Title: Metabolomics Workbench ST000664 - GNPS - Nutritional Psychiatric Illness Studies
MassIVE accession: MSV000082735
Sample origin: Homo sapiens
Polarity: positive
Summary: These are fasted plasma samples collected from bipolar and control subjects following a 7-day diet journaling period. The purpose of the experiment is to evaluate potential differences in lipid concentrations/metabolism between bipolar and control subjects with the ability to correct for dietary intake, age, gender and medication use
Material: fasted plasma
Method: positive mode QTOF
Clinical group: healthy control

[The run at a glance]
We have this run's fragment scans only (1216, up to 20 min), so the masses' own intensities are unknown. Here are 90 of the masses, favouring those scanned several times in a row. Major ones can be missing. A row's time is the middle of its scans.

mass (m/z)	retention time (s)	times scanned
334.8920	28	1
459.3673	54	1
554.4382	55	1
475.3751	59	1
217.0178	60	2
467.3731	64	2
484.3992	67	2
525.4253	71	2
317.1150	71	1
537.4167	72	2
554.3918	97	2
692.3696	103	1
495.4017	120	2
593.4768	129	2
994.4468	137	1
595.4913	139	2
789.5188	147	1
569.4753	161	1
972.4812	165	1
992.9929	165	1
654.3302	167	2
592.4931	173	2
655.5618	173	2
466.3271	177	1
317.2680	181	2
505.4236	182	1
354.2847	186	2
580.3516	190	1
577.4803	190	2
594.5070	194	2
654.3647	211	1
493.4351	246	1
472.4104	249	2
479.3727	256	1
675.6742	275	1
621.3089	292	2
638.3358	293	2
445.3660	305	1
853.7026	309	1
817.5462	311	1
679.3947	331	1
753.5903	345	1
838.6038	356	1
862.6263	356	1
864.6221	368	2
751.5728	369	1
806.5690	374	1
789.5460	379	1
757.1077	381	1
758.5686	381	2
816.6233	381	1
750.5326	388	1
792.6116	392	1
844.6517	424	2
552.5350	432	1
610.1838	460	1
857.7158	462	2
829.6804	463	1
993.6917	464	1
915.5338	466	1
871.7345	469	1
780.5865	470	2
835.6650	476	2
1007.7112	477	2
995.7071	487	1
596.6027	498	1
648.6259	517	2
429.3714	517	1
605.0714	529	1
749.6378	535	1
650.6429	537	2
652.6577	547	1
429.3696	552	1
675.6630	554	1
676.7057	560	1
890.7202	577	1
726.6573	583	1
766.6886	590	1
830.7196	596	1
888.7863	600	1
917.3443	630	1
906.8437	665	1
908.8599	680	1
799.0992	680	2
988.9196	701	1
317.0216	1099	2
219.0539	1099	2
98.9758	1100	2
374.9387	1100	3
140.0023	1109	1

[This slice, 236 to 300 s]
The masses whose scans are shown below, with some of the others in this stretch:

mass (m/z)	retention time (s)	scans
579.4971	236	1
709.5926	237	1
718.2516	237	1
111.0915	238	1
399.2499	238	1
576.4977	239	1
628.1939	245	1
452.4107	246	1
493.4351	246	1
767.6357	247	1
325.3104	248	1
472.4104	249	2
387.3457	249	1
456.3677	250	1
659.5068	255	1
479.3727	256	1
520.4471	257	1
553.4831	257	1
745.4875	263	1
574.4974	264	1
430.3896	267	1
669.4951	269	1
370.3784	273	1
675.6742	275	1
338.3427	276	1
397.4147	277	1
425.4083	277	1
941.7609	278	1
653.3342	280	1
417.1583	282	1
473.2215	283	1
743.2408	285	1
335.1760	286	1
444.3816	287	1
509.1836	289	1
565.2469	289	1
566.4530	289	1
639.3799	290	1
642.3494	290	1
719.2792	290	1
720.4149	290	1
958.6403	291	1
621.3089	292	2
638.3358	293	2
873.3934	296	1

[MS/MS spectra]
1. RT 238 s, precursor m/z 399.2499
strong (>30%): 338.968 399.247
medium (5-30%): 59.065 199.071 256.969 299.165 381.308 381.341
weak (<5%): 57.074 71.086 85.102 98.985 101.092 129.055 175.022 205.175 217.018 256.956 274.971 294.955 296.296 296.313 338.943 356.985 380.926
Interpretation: Fragments with one fitting formula: 85.102 C6H13+, 71.086 C5H11+. No formula scored well. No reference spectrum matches.

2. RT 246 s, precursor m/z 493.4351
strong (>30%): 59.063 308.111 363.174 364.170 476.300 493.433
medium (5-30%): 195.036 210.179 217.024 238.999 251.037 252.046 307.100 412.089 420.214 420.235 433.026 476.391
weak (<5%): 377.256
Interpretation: Best ion formula, uncertain: C30H57N2O3+. Another ion of the same compound would help confirm this. Some main peaks are unassigned, so the spectrum may be mixed.

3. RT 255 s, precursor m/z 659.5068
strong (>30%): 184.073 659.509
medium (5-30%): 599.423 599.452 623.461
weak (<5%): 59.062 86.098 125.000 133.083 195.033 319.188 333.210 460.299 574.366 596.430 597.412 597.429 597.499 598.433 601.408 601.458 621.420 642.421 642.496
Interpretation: SM 31:2;O2, C36H71N2O6P, [M+H]+; sphingomyelin by its class-specific fragments.
Fragment ions:
  184.073 = C5H15NO4P+
  599.452 = C33H64N2O5P+ loss of C3H8O
  601.458 = C34H66O6P+ loss of C2H6N2
  659.509 = C36H72N2O6P+ (precursor)

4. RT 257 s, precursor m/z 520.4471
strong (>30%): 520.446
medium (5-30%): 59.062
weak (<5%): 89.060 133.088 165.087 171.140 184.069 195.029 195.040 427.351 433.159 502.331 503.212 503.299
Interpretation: Fragments with one fitting formula: 171.140 C10H19O2+, 89.060 C4H9O2+. Often a marker: 89.060 (polyethylene glycol unit); isomers are possible. No formula scored well. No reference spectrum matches.

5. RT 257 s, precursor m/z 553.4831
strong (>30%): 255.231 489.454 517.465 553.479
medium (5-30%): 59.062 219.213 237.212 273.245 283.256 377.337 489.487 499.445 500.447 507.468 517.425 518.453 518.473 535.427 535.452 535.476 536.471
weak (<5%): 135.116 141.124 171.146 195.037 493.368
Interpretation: Losses from the precursor: H2O to 535.476, 2 H2O to 517.465. No formula scored well. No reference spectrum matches.

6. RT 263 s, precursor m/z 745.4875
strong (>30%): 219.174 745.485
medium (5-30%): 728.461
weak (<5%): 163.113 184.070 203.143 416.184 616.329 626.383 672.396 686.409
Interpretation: Tentatively CC(C)(C)c1cc(Cn2c(=O)n(Cc3cc(C(C)(C)C)c(O)c(C(C)(C)C)c3)c(=O)n(Cc3cc(C(C)(C)C)c(O)c(C(C)(C)C)c3)c2=O)ccc1O (C44H61N3O6, [M+NH4]+).
Fragment ions:
  219.174 = C15H23O+
  728.461 = C44H62N3O6+ loss of NH3
  745.485 = C44H65N4O6+ (precursor)
Ranked candidates for C44H61N3O6 [M+NH4]+:
  CC(C)(C)c1cc(Cn2c(=O)n(Cc3cc(C(C)(C)C)c(O)c(C(C)(C)C)c3)c(=O)n(Cc3cc(C(C)(C)C)c(O)c(C(C)(C)C)c3)c2=O)ccc1O, p=0.67
  none of these, p=0.33

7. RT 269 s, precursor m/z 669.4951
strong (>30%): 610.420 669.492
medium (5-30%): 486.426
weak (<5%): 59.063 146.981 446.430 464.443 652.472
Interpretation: A weak lead: SM 30:1;O2, C35H71N2O6P, [M+Na]+.
Fragment ions:
  610.420 = C32H62NNaO6P+ loss of C3H9N
  669.492 = C35H71N2NaO6P+ (precursor)

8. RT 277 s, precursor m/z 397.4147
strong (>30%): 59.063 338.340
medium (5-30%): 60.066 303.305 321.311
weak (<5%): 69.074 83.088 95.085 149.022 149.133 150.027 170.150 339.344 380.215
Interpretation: C25H53N2O+; most likely C25H53N2O as [M]+. No structure assigned. Some main peaks are unassigned, so the spectrum may be mixed.

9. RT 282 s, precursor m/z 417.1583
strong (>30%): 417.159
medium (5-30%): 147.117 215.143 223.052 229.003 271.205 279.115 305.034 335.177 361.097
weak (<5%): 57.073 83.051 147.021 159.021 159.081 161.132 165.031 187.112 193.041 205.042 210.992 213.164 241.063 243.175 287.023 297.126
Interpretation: Tentatively CC(C)(C)c1ccc(OP2OCC3(COP(O)OC3)CO2)c(C(C)(C)C)c1 (C19H30O6P2, [M+H]+).
Fragment ions:
  147.021 = C5H8O3P+
  147.117 = C11H15+
  159.081 = C11H11O+
  161.132 = C12H17+
  210.992 = C5H9O5P2+
  213.164 = C16H21+
  215.143 = C15H19O+
  223.052 = C11H12O3P+
  229.003 = C5H11O6P2+
  243.175 = C17H23O+
  279.115 = C15H20O3P+
  305.034 = C11H15O6P2+
  335.177 = C19H28O3P+ loss of H3O3P
  361.097 = C15H23O6P2+ loss of C4H8
  417.159 = C19H31O6P2+ (precursor)
Ranked candidates for C19H30O6P2 [M+H]+:
  CC(C)(C)c1ccc(OP2OCC3(COP(O)OC3)CO2)c(C(C)(C)C)c1, p=0.69
  none of these, p=0.31

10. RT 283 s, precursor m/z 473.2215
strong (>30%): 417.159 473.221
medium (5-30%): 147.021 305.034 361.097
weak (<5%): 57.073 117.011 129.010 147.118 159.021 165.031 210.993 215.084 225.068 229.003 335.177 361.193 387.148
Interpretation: Losses from the precursor: C4H8 to 417.159. Tentative formulas, best first: C23H39O6P2+, score 0.10. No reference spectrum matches.

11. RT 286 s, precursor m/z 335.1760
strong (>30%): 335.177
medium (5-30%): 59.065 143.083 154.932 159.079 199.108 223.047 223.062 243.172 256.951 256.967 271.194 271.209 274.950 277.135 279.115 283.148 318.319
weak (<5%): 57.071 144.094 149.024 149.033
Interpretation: Losses from the precursor: C4H8 to 279.115. Fragments with one fitting formula: 57.071 C4H9+. No formula scored well. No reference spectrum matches.

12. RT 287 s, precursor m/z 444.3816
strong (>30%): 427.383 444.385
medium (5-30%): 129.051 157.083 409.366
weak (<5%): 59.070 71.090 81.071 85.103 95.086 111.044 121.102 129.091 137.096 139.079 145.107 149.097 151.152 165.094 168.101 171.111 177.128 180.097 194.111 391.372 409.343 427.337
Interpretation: Best ion formula, uncertain: C29H50NO2+.

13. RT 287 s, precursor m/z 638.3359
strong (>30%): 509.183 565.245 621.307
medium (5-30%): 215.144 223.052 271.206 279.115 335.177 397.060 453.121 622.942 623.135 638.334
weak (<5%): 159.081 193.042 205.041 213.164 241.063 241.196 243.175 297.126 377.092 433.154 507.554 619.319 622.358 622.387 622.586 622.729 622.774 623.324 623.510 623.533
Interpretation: Best ion formula, uncertain: C33H54NO7P2+.
Fragment ions:
  215.144 = C15H19O+
  223.052 = C11H12O3P+
  271.206 = C19H27O+
  279.115 = C15H20O3P+
  397.060 = C17H19O7P2+
  453.121 = C21H27O7P2+
  509.183 = C25H35O7P2+
  565.245 = C29H43O7P2+ loss of C4H11N
  621.307 = C33H51O7P2+ loss of NH3
  638.334 = C33H54NO7P2+ (precursor)
Ranked candidates for C33H50O7P2 [M+NH4]+:
  CC(C)(C)c1ccc(OP2OCC3(CO2)COP(=O)(Oc2ccc(C(C)(C)C)cc2C(C)(C)C)OC3)c(C(C)(C)C)c1, p=0.39
  none of these, p=0.61

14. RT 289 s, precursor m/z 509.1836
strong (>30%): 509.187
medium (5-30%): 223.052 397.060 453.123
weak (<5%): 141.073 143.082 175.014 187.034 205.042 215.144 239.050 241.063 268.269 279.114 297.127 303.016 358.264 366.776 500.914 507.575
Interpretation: Reads as metal adduct ion.

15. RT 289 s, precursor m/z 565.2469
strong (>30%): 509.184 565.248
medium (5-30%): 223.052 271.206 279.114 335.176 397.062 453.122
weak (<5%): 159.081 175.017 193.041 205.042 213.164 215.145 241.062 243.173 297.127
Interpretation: Best ion formula, uncertain: C29H43O7P2+.
Fragment ions:
  215.145 = C15H19O+
  223.052 = C11H12O3P+
  271.206 = C19H27O+
  397.062 = C17H19O7P2+
  453.122 = C21H27O7P2+
  509.184 = C25H35O7P2+ loss of C4H8
  565.248 = C29H43O7P2+ (precursor)

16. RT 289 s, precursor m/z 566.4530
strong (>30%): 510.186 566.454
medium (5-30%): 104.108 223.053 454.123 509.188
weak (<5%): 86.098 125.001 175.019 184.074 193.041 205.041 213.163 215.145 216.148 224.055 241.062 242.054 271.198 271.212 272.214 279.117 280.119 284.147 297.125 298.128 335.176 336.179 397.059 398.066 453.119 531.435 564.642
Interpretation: Best ion formula, uncertain: C30H65NO6P+.

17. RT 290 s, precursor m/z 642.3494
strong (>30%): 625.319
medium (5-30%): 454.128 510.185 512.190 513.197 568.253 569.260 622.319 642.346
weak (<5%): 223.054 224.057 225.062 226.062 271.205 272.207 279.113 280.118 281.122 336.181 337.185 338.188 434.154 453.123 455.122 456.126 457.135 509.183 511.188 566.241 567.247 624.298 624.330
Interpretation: Tentative formulas, best first: C32H52NO12+, score 0.18. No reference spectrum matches.

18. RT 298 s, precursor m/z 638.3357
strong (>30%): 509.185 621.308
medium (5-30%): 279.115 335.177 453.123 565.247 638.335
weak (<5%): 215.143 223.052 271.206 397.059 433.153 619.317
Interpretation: Best ion formula, uncertain: C33H54NO7P2+.
Fragment ions:
  223.052 = C11H12O3P+
  271.206 = C19H27O+
  279.115 = C15H20O3P+
  453.123 = C21H27O7P2+
  509.185 = C25H35O7P2+
  565.247 = C29H43O7P2+ loss of C4H11N
  621.308 = C33H51O7P2+ loss of NH3
  638.335 = C33H54NO7P2+ (precursor)
Ranked candidates for C33H50O7P2 [M+NH4]+:
  CC(C)(C)c1ccc(OP2OCC3(CO2)COP(=O)(Oc2ccc(C(C)(C)C)cc2C(C)(C)C)OC3)c(C(C)(C)C)c1, p=0.39
  none of these, p=0.61

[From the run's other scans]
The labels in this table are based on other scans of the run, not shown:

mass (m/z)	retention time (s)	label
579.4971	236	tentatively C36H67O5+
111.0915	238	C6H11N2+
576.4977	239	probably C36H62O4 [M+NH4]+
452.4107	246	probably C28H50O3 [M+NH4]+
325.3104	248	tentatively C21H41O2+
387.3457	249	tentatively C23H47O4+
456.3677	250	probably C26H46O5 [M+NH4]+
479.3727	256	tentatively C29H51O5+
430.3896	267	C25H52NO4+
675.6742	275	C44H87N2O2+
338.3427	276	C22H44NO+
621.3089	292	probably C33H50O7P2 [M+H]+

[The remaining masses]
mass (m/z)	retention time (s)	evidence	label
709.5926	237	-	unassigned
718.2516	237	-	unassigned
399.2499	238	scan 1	unassigned
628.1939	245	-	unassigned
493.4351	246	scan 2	tentatively C30H57N2O3+ (the spectrum may be mixed)
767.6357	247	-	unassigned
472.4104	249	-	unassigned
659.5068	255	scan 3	SM 31:2;O2, C36H71N2O6P [M+H]+
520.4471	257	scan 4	unassigned
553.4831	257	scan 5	unassigned
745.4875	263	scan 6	tentatively CC(C)(C)c1cc(Cn2c(=O)n(Cc3cc(C(C)(C)C)c(O)c(C(C)(C)C)c3)c(=O)n(Cc3cc(C(C)(C)C)c(O)c(C(C)(C)C)c3)c2=O)ccc1O, C44H61N3O6 [M+NH4]+, usually a lab contaminant
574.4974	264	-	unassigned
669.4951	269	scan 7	tentatively SM 30:1;O2, C35H71N2O6P [M+Na]+
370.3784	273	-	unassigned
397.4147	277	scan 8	probably C25H53N2O [M]+ (the spectrum may be mixed)
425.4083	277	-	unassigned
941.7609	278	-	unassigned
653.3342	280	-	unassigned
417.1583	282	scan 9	tentatively CC(C)(C)c1ccc(OP2OCC3(COP(O)OC3)CO2)c(C(C)(C)C)c1, C19H30O6P2 [M+H]+, usually a lab contaminant
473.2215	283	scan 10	unassigned
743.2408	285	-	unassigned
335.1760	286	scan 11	unassigned
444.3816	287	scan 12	tentatively C29H50NO2+
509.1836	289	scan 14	probably a metal adduct ion
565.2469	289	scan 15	tentatively C29H43O7P2+
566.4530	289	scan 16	tentatively C30H65NO6P+
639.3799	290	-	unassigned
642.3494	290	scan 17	unassigned
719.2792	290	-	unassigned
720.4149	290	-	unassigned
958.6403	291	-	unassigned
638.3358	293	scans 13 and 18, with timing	probably [M+NH4]+ of the molecule that gives 621.3089 (C33H50O7P2)
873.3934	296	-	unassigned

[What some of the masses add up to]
- At 292 s, 2 masses probably come from one molecule, C33H50O7P2: 621.3089 [M+H]+ and 638.3358 [M+NH4]+.